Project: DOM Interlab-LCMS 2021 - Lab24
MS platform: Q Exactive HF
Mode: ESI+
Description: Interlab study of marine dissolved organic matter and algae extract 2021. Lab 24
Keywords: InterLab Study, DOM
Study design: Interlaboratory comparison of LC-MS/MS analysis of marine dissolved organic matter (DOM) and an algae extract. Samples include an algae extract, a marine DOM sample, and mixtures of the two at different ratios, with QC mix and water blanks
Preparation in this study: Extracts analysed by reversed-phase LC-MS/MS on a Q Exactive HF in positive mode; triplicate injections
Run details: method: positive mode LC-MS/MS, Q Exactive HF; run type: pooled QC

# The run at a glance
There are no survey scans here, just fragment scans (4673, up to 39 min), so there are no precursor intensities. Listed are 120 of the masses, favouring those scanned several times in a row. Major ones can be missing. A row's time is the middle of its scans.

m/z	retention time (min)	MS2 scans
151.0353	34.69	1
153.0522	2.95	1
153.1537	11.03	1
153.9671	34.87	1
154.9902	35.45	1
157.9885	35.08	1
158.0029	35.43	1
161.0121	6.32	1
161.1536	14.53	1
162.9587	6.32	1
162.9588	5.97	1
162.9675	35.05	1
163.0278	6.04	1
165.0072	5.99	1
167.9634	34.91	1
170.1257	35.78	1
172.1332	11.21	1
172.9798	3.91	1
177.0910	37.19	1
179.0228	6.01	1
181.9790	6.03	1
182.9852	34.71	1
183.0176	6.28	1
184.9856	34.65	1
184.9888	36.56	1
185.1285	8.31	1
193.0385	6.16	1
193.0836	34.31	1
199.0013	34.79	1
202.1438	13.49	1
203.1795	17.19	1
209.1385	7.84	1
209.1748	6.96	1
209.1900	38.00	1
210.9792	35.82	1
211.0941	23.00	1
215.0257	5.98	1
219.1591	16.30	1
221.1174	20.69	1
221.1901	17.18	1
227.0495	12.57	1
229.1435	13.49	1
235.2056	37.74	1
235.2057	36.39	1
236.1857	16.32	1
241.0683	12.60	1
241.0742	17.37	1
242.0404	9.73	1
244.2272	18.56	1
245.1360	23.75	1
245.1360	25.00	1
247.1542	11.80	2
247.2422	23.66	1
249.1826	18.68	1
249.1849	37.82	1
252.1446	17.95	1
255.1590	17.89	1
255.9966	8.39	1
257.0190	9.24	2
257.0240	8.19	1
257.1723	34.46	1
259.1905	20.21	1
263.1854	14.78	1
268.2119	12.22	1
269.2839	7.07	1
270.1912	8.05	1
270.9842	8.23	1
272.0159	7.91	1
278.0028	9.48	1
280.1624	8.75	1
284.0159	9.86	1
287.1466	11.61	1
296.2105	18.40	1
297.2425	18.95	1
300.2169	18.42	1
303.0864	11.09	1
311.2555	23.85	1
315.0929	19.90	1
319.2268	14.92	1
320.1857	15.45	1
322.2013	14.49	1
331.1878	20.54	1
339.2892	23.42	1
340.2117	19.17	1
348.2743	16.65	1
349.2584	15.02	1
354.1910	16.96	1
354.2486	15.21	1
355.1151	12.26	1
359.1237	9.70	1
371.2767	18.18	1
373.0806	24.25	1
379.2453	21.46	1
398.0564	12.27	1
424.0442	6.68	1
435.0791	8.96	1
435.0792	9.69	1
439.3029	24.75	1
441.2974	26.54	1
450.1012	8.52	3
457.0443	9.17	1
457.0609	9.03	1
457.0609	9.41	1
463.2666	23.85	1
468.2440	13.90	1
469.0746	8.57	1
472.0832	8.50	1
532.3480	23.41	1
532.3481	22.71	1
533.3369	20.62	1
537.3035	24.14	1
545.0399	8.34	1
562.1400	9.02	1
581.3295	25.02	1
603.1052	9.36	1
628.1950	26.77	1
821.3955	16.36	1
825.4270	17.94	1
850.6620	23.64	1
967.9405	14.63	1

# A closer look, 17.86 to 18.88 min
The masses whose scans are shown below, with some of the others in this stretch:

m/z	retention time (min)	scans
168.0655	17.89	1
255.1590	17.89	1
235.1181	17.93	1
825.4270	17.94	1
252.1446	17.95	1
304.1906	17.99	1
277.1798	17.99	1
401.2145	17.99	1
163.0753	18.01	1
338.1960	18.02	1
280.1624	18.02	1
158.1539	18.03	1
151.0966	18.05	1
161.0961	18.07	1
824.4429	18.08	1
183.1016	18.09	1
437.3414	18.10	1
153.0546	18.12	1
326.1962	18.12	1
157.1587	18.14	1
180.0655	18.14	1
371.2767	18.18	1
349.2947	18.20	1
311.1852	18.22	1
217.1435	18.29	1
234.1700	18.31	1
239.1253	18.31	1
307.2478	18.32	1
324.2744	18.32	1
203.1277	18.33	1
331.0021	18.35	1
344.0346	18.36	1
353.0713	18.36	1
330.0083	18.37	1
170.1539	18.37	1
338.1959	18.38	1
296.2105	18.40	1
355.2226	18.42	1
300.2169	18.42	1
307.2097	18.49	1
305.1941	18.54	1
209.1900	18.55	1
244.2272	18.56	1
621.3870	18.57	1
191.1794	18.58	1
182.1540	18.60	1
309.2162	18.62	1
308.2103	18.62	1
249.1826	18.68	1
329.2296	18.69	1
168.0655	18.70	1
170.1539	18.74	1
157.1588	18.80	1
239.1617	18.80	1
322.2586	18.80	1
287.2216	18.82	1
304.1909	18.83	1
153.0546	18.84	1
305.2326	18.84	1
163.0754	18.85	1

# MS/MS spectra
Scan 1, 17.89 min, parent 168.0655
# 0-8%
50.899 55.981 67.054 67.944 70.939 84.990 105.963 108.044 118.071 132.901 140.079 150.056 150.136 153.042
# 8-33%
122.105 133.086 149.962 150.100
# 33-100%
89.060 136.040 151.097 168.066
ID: Likely formula C8H9NO3 ([M+H]+, ion C8H10NO3+).

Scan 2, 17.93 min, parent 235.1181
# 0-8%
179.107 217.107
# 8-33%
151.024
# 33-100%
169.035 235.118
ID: Ion formula probably C10H19O6+. Another ion of the same compound would help confirm this.

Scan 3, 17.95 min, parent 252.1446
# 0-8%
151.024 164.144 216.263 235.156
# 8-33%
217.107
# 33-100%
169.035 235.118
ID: Ion formula probably C10H22NO6+. Another ion of the same compound would help confirm this.
Assigned peaks: 151.024 C4H7O6+ | 217.107 C10H17O5+ (loss of H2O + NH3) | 235.118 C10H19O6+ (loss of NH3)

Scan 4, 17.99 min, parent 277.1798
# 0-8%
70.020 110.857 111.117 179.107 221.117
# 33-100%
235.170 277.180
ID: Likely formula C17H24O3 ([M+H]+, ion C17H25O3+).
Assigned peaks: 111.117 C8H15+ | 179.107 C11H15O2+ (loss of C6H10O) | 221.117 C13H17O3+ (loss of C4H8) | 235.170 C15H23O2+ (loss of C2H2O) | 277.180 C17H25O3+ precursor
Structure candidates for C17H24O3 [M+H]+, most likely first: (3,6-ditert-butyl-2-formylphenyl) acetate, CC(=O)Oc1c(C(C)(C)C)ccc(C(C)(C)C)c1C=O, p=0.09 | (2,6-ditert-butyl-4-formylphenyl) acetate, CC(=O)Oc1c(C(C)(C)C)cc(C=O)cc1C(C)(C)C, p=0.04 | CC(=O)OC=C1C=C(C(C)(C)C)C(=O)C(C(C)(C)C)=C1, p=0.03 | none of these, p=0.84

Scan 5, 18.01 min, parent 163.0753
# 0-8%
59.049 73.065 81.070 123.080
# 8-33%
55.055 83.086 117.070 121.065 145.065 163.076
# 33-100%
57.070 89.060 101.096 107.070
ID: Ion formula C10H11O2+; adduct and structure open.

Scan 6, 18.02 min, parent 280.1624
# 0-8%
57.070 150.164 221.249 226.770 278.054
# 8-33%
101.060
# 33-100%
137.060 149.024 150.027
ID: Likely formula C16H22O4 ([M+H]+, ion C16H23O4+). The selected precursor is its M+1 isotope peak.

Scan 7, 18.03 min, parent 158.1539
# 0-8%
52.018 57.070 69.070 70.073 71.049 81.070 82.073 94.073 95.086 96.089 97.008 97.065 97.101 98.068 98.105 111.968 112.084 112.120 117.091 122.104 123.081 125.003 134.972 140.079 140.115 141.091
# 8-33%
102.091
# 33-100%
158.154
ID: Likely formula C9H19NO ([M+H]+, ion C9H20NO+).

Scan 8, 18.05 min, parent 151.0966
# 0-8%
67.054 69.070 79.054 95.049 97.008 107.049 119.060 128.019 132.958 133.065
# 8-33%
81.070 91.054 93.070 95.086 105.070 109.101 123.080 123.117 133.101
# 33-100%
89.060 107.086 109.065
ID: Likely formula C6H14O4 ([M+H]+, ion C6H15O4+). Some main peaks are unassigned, so the spectrum may be mixed.

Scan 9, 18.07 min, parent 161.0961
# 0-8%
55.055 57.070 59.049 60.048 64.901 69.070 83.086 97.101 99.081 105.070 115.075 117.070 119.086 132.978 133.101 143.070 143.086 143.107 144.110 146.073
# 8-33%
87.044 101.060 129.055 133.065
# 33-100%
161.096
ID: Ion formula C11H13O+; adduct and structure open.

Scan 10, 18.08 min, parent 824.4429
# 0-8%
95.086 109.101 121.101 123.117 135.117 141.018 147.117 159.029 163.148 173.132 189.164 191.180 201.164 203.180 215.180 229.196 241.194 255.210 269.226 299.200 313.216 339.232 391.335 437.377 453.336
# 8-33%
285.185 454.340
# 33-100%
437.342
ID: [M+NH4]+ of C42H62O15; a weak lead is Licorice saponin C2, CC1(C(=O)O)CCC2(C)CCC3(C)C(=C2C1)C=CC1C2(C)CCC(OC4OC(C(=O)O)C(O)C(O)C4OC4OC(C(=O)O)C(O)C(O)C4O)C(C)(C)C2CCC13C or something close to it.
Assigned peaks: 95.086 C7H11+ | 123.117 C9H15+ | 141.018 C6H5O4+ | 163.148 C12H19+ | 189.164 C14H21+ | 191.180 C14H23+ | 255.210 C19H27+ | 269.226 C20H29+ | 285.185 C19H25O2+ | 313.216 C21H29O2+ | 437.342 C30H45O2+ | 453.336 C30H45O3+
Structure candidates for C42H62O15 [M+NH4]+, most likely first: Licorice saponin C2, CC1(C(=O)O)CCC2(C)CCC3(C)C(=C2C1)C=CC1C2(C)CCC(OC4OC(C(=O)O)C(O)C(O)C4OC4OC(C(=O)O)C(O)C(O)C4O)C(C)(C)C2CCC13C, p=0.30 | CC1(CO)CC2=C3C=CC4C5(C)CCC(OC6OC(C(=O)O)C(O)C(O)C6OC6OC(C(=O)O)C(O)C(O)C6O)C(C)(C)C5CCC4(C)C3(C)CCC2(C)CC1=O, p=0.04 | CC1(C(=O)O)CCC2(C)CCC3(C)C(=C2C1)C=CC1C2(C)CC(OC4OC(C(=O)O)C(O)C(O)C4OC4OC(C(=O)O)C(O)C(O)C4O)CC(C)(C)C2CCC13C, p=0.04 | Uralsaponin W, CC1(C=O)CCC2(C)CCC3(C)C(=CC(=O)C4C5(C)CCC(OC6OC(C(=O)O)C(O)C(O)C6OC6OC(C(=O)O)C(O)C(O)C6O)C(C)(C)C5CCC43C)C2C1, p=0.03 | none of these, p=0.59

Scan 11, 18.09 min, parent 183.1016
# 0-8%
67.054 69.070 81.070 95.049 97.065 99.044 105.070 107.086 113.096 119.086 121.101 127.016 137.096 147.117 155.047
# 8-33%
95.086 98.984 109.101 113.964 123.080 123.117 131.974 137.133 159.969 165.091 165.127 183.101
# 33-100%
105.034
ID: Likely formula C10H14O3 ([M+H]+, ion C10H15O3+).
Assigned peaks: 81.070 C6H9+ | 95.086 C7H11+ (loss of C3H4O3) | 105.034 C7H5O+ | 109.101 C8H13+ (loss of C2H2O3) | 121.101 C9H13+ (loss of CH2O3) | 123.080 C8H11O+ (loss of C2H4O2) | 137.096 C9H13O+ (loss of CH2O2) | 165.091 C10H13O2+ (loss of H2O) | 183.101 C10H15O3+ precursor

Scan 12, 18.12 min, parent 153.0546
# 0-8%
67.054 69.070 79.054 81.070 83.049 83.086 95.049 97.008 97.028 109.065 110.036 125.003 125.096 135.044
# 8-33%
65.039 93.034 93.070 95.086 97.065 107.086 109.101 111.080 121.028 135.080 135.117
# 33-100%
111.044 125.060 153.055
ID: Likely formula C8H8O3 ([M+H]+, ion C8H9O3+).
Assigned peaks: 65.039 C5H5+ (loss of C3H4O3) | 69.070 C5H9+ (loss of C3O3) | 79.054 C6H7+ (loss of C2H2O3) | 81.070 C6H9+ (loss of C2O3) | 83.049 C5H7O+ (loss of C3H2O2) | 93.034 C6H5O+ (loss of C2H4O2) | 95.049 C6H7O+ (loss of C2H2O2) | 97.028 C5H5O2+ (loss of C3H4O) | 97.065 C6H9O+ (loss of C2O2) | 111.044 C6H7O2+ (loss of C2H2O) | 121.028 C7H5O2+ (loss of CH4O) | 125.060 C7H9O2+ (loss of CO) | 153.055 C8H9O3+ precursor

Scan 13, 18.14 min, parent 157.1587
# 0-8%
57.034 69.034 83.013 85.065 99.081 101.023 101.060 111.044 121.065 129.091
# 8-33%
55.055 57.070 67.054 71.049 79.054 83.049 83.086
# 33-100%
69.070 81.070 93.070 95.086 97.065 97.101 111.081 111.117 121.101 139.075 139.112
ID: Likely formula C10H20O ([M+H]+, ion C10H21O+).

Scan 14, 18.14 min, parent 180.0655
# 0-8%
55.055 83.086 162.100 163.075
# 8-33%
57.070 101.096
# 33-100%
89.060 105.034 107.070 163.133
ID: Ion formula C9H10NO3+; adduct and structure open.

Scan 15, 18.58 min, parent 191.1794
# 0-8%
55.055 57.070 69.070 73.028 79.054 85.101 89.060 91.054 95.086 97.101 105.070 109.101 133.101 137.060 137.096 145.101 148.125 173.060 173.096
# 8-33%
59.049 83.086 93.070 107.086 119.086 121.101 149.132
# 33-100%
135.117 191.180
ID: Ion formula C14H23+; adduct and structure open.
Assigned peaks: 55.055 C4H7+ | 57.070 C4H9+ | 83.086 C6H11+ | 91.054 C7H7+ | 93.070 C7H9+ (loss of C7H14) | 95.086 C7H11+ (loss of C7H12) | 107.086 C8H11+ (loss of C6H12) | 109.101 C8H13+ (loss of C6H10) | 119.086 C9H11+ (loss of C5H12) | 121.101 C9H13+ (loss of C5H10) | 133.101 C10H13+ (loss of C4H10) | 135.117 C10H15+ (loss of C4H8) | 149.132 C11H17+ (loss of C3H6) | 191.180 C14H23+ precursor

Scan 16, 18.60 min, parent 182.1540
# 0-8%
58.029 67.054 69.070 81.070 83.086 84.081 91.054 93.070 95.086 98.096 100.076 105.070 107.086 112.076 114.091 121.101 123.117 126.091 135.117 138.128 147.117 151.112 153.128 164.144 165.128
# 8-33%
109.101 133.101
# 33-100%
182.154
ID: Likely formula C11H19NO ([M+H]+, ion C11H20NO+).
Assigned peaks: 58.029 C2H4NO+ | 67.054 C5H7+ | 69.070 C5H9+ | 81.070 C6H9+ | 83.086 C6H11+ (loss of C5H9NO) | 84.081 C5H10N+ (loss of C6H10O) | 91.054 C7H7+ | 93.070 C7H9+ (loss of C4H11NO) | 95.086 C7H11+ (loss of C4H9NO) | 100.076 C5H10NO+ (loss of C6H10) | 105.070 C8H9+ | 107.086 C8H11+ (loss of C3H9NO) | 109.101 C8H13+ (loss of C3H7NO) | 112.076 C6H10NO+ (loss of C5H10) | 114.091 C6H12NO+ (loss of C5H8) | 123.117 C9H15+ (loss of C2H5NO) | 126.091 C7H12NO+ (loss of C4H8) | 133.101 C10H13+ | 135.117 C10H15+ (loss of CH5NO) | 138.128 C9H16N+ (loss of C2H4O) | 147.117 C11H15+ (loss of H2O + NH3) | 151.112 C10H15O+ (loss of CH5N) | 153.128 C10H17O+ (loss of CH3N) | 164.144 C11H18N+ (loss of H2O) | 165.128 C11H17O+ (loss of NH3) | 182.154 C11H20NO+ precursor

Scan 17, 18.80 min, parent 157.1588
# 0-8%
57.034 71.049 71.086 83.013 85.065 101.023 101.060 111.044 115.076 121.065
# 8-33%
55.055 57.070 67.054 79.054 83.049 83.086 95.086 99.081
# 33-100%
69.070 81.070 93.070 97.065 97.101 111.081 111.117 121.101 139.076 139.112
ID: Likely formula C10H20O ([M+H]+, ion C10H21O+).

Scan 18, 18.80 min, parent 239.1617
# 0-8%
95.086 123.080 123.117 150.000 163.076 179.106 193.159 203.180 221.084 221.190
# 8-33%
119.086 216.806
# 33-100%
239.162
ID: Ion formula C12H24NaO3+; adduct and structure open. Another ion of the same compound would help confirm this.

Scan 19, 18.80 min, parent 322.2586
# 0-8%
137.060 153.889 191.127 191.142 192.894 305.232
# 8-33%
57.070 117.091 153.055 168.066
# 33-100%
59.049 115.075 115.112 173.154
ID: Likely formula C16H32O5 ([M+NH4]+, ion C16H36NO5+).
Assigned peaks: 57.070 C4H9+ | 59.049 C3H7O+ | 115.075 C6H11O2+ | 115.112 C7H15O+ | 117.091 C6H13O2+ | 137.060 C8H9O2+ | 173.154 C10H21O2+ | 191.127 C9H19O4+ | 305.232 C16H33O5+ (loss of NH3)

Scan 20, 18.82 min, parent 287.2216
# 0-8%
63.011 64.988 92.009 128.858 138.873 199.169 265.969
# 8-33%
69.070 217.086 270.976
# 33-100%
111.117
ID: Ion formula C16H31O4+; adduct and structure open. Another ion of the same compound would help confirm this.
Assigned peaks: 69.070 C5H9+ | 111.117 C8H15+ | 199.169 C12H23O2+ (loss of C4H8O2)

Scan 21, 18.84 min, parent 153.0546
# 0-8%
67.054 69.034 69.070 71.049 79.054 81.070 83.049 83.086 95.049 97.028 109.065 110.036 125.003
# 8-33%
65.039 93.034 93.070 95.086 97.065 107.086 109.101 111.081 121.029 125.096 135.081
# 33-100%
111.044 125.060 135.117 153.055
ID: Likely formula C8H8O3 ([M+H]+, ion C8H9O3+).
Assigned peaks: 65.039 C5H5+ (loss of C3H4O3) | 69.070 C5H9+ (loss of C3O3) | 81.070 C6H9+ (loss of C2O3) | 83.049 C5H7O+ (loss of C3H2O2) | 93.034 C6H5O+ (loss of C2H4O2) | 95.049 C6H7O+ (loss of C2H2O2) | 97.028 C5H5O2+ (loss of C3H4O) | 97.065 C6H9O+ (loss of C2O2) | 109.065 C7H9O+ (loss of CO2) | 111.044 C6H7O2+ (loss of C2H2O) | 121.029 C7H5O2+ (loss of CH4O) | 125.060 C7H9O2+ (loss of CO) | 153.055 C8H9O3+ precursor

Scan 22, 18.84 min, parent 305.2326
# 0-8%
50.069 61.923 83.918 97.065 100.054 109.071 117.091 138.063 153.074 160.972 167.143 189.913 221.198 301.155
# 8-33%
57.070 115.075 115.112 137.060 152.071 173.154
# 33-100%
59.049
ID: Elutes with scan 19, and together they fit one molecule, C16H32O5, as [M+NH4]+ there and [M+H]+ here. So this ion is probably C16H33O5+.
Assigned peaks: 57.070 C4H9+ | 59.049 C3H7O+ | 97.065 C6H9O+ | 115.075 C6H11O2+ | 115.112 C7H15O+ | 117.091 C6H13O2+ | 137.060 C8H9O2+ | 167.143 C11H19O+ | 173.154 C10H21O2+

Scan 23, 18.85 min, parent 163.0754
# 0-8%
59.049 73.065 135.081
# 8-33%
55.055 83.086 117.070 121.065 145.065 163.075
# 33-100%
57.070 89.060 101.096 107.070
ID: Ion formula C10H11O2+; adduct and structure open.

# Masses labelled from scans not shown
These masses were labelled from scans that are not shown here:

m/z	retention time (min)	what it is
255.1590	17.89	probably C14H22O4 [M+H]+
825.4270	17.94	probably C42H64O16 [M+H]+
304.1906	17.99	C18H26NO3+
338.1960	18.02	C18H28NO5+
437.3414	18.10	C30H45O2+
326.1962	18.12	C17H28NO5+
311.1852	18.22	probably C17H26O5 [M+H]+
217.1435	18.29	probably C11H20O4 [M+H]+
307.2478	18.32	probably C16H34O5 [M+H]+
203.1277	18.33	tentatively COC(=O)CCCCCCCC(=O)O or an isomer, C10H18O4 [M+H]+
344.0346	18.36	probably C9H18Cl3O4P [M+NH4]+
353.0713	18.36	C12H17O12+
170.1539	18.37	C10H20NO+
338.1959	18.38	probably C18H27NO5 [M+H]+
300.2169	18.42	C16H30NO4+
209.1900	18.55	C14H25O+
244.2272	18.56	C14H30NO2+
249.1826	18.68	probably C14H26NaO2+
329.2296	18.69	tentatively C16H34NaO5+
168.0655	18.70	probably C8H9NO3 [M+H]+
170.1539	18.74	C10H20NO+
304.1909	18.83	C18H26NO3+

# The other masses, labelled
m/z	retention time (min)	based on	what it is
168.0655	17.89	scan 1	probably C8H9NO3 [M+H]+
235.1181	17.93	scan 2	tentatively C10H19O6+
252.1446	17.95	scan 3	tentatively C10H22NO6+
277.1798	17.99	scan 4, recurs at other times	probably C17H24O3 [M+H]+ (perhaps background, or a peak's tail)
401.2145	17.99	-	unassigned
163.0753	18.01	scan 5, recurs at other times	probably C10H11O2+ (perhaps background, or a peak's tail)
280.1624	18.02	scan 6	perhaps an isotope peak of C16H23O4+
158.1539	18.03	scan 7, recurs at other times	probably C9H19NO [M+H]+ (perhaps background, or a peak's tail)
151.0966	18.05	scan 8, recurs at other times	probably C6H14O4 [M+H]+ (the spectrum may be mixed) (perhaps background, or a peak's tail)
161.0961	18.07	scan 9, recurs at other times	probably C11H13O+ (perhaps background, or a peak's tail)
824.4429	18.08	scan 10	tentatively Licorice saponin C2 or an isomer, C42H62O15 [M+NH4]+
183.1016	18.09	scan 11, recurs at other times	probably C10H14O3 [M+H]+ (perhaps background, or a peak's tail)
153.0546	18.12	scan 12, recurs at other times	probably C8H8O3 [M+H]+ (perhaps background, or a peak's tail)
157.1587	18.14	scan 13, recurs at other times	probably C10H20O [M+H]+ (perhaps background, or a peak's tail)
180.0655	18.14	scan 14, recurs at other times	probably C9H10NO3+ (perhaps background, or a peak's tail)
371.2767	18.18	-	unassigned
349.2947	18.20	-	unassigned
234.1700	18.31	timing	probably [M+NH4]+ of the molecule that gives 217.1435 (C11H20O4)
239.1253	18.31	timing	probably [M+Na]+ of the molecule that gives 217.1435 (C11H20O4)
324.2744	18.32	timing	probably [M+NH4]+ of the molecule that gives 307.2478 (C16H34O5)
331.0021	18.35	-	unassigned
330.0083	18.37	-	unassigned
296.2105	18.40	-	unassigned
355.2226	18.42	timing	probably [M+NH4]+ of the molecule that gives 338.1959 (C18H27NO5)
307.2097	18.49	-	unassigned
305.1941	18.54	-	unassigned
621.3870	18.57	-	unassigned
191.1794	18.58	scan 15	C14H23+
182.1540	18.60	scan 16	probably C11H19NO [M+H]+
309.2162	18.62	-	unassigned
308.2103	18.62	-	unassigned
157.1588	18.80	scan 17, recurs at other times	probably C10H20O [M+H]+ (perhaps background, or a peak's tail)
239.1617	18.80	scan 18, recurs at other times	probably C12H24NaO3+ (perhaps background, or a peak's tail)
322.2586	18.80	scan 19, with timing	probably [M+NH4]+ of the molecule that gives 305.2326 (C16H32O5)
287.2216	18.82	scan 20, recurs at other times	probably C16H31O4+ (perhaps background, or a peak's tail)
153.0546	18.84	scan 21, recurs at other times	probably C8H8O3 [M+H]+ (perhaps background, or a peak's tail)
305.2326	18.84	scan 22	probably C16H32O5 [M+H]+
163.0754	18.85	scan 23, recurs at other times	probably C10H11O2+ (perhaps background, or a peak's tail)

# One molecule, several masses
- At 18.29 min, 3 masses probably come from one molecule, C11H20O4: 217.1435 [M+H]+, 239.1253 [M+Na]+ and 234.1700 [M+NH4]+.
- At 18.32 min, 2 masses probably come from one molecule, C16H34O5: 307.2478 [M+H]+ and 324.2744 [M+NH4]+.
- At 18.38 min, 2 masses probably come from one molecule, C18H27NO5: 338.1959 [M+H]+ and 355.2226 [M+NH4]+.
- At 18.84 min, 2 masses probably come from one molecule, C16H32O5: 305.2326 [M+H]+ and 322.2586 [M+NH4]+.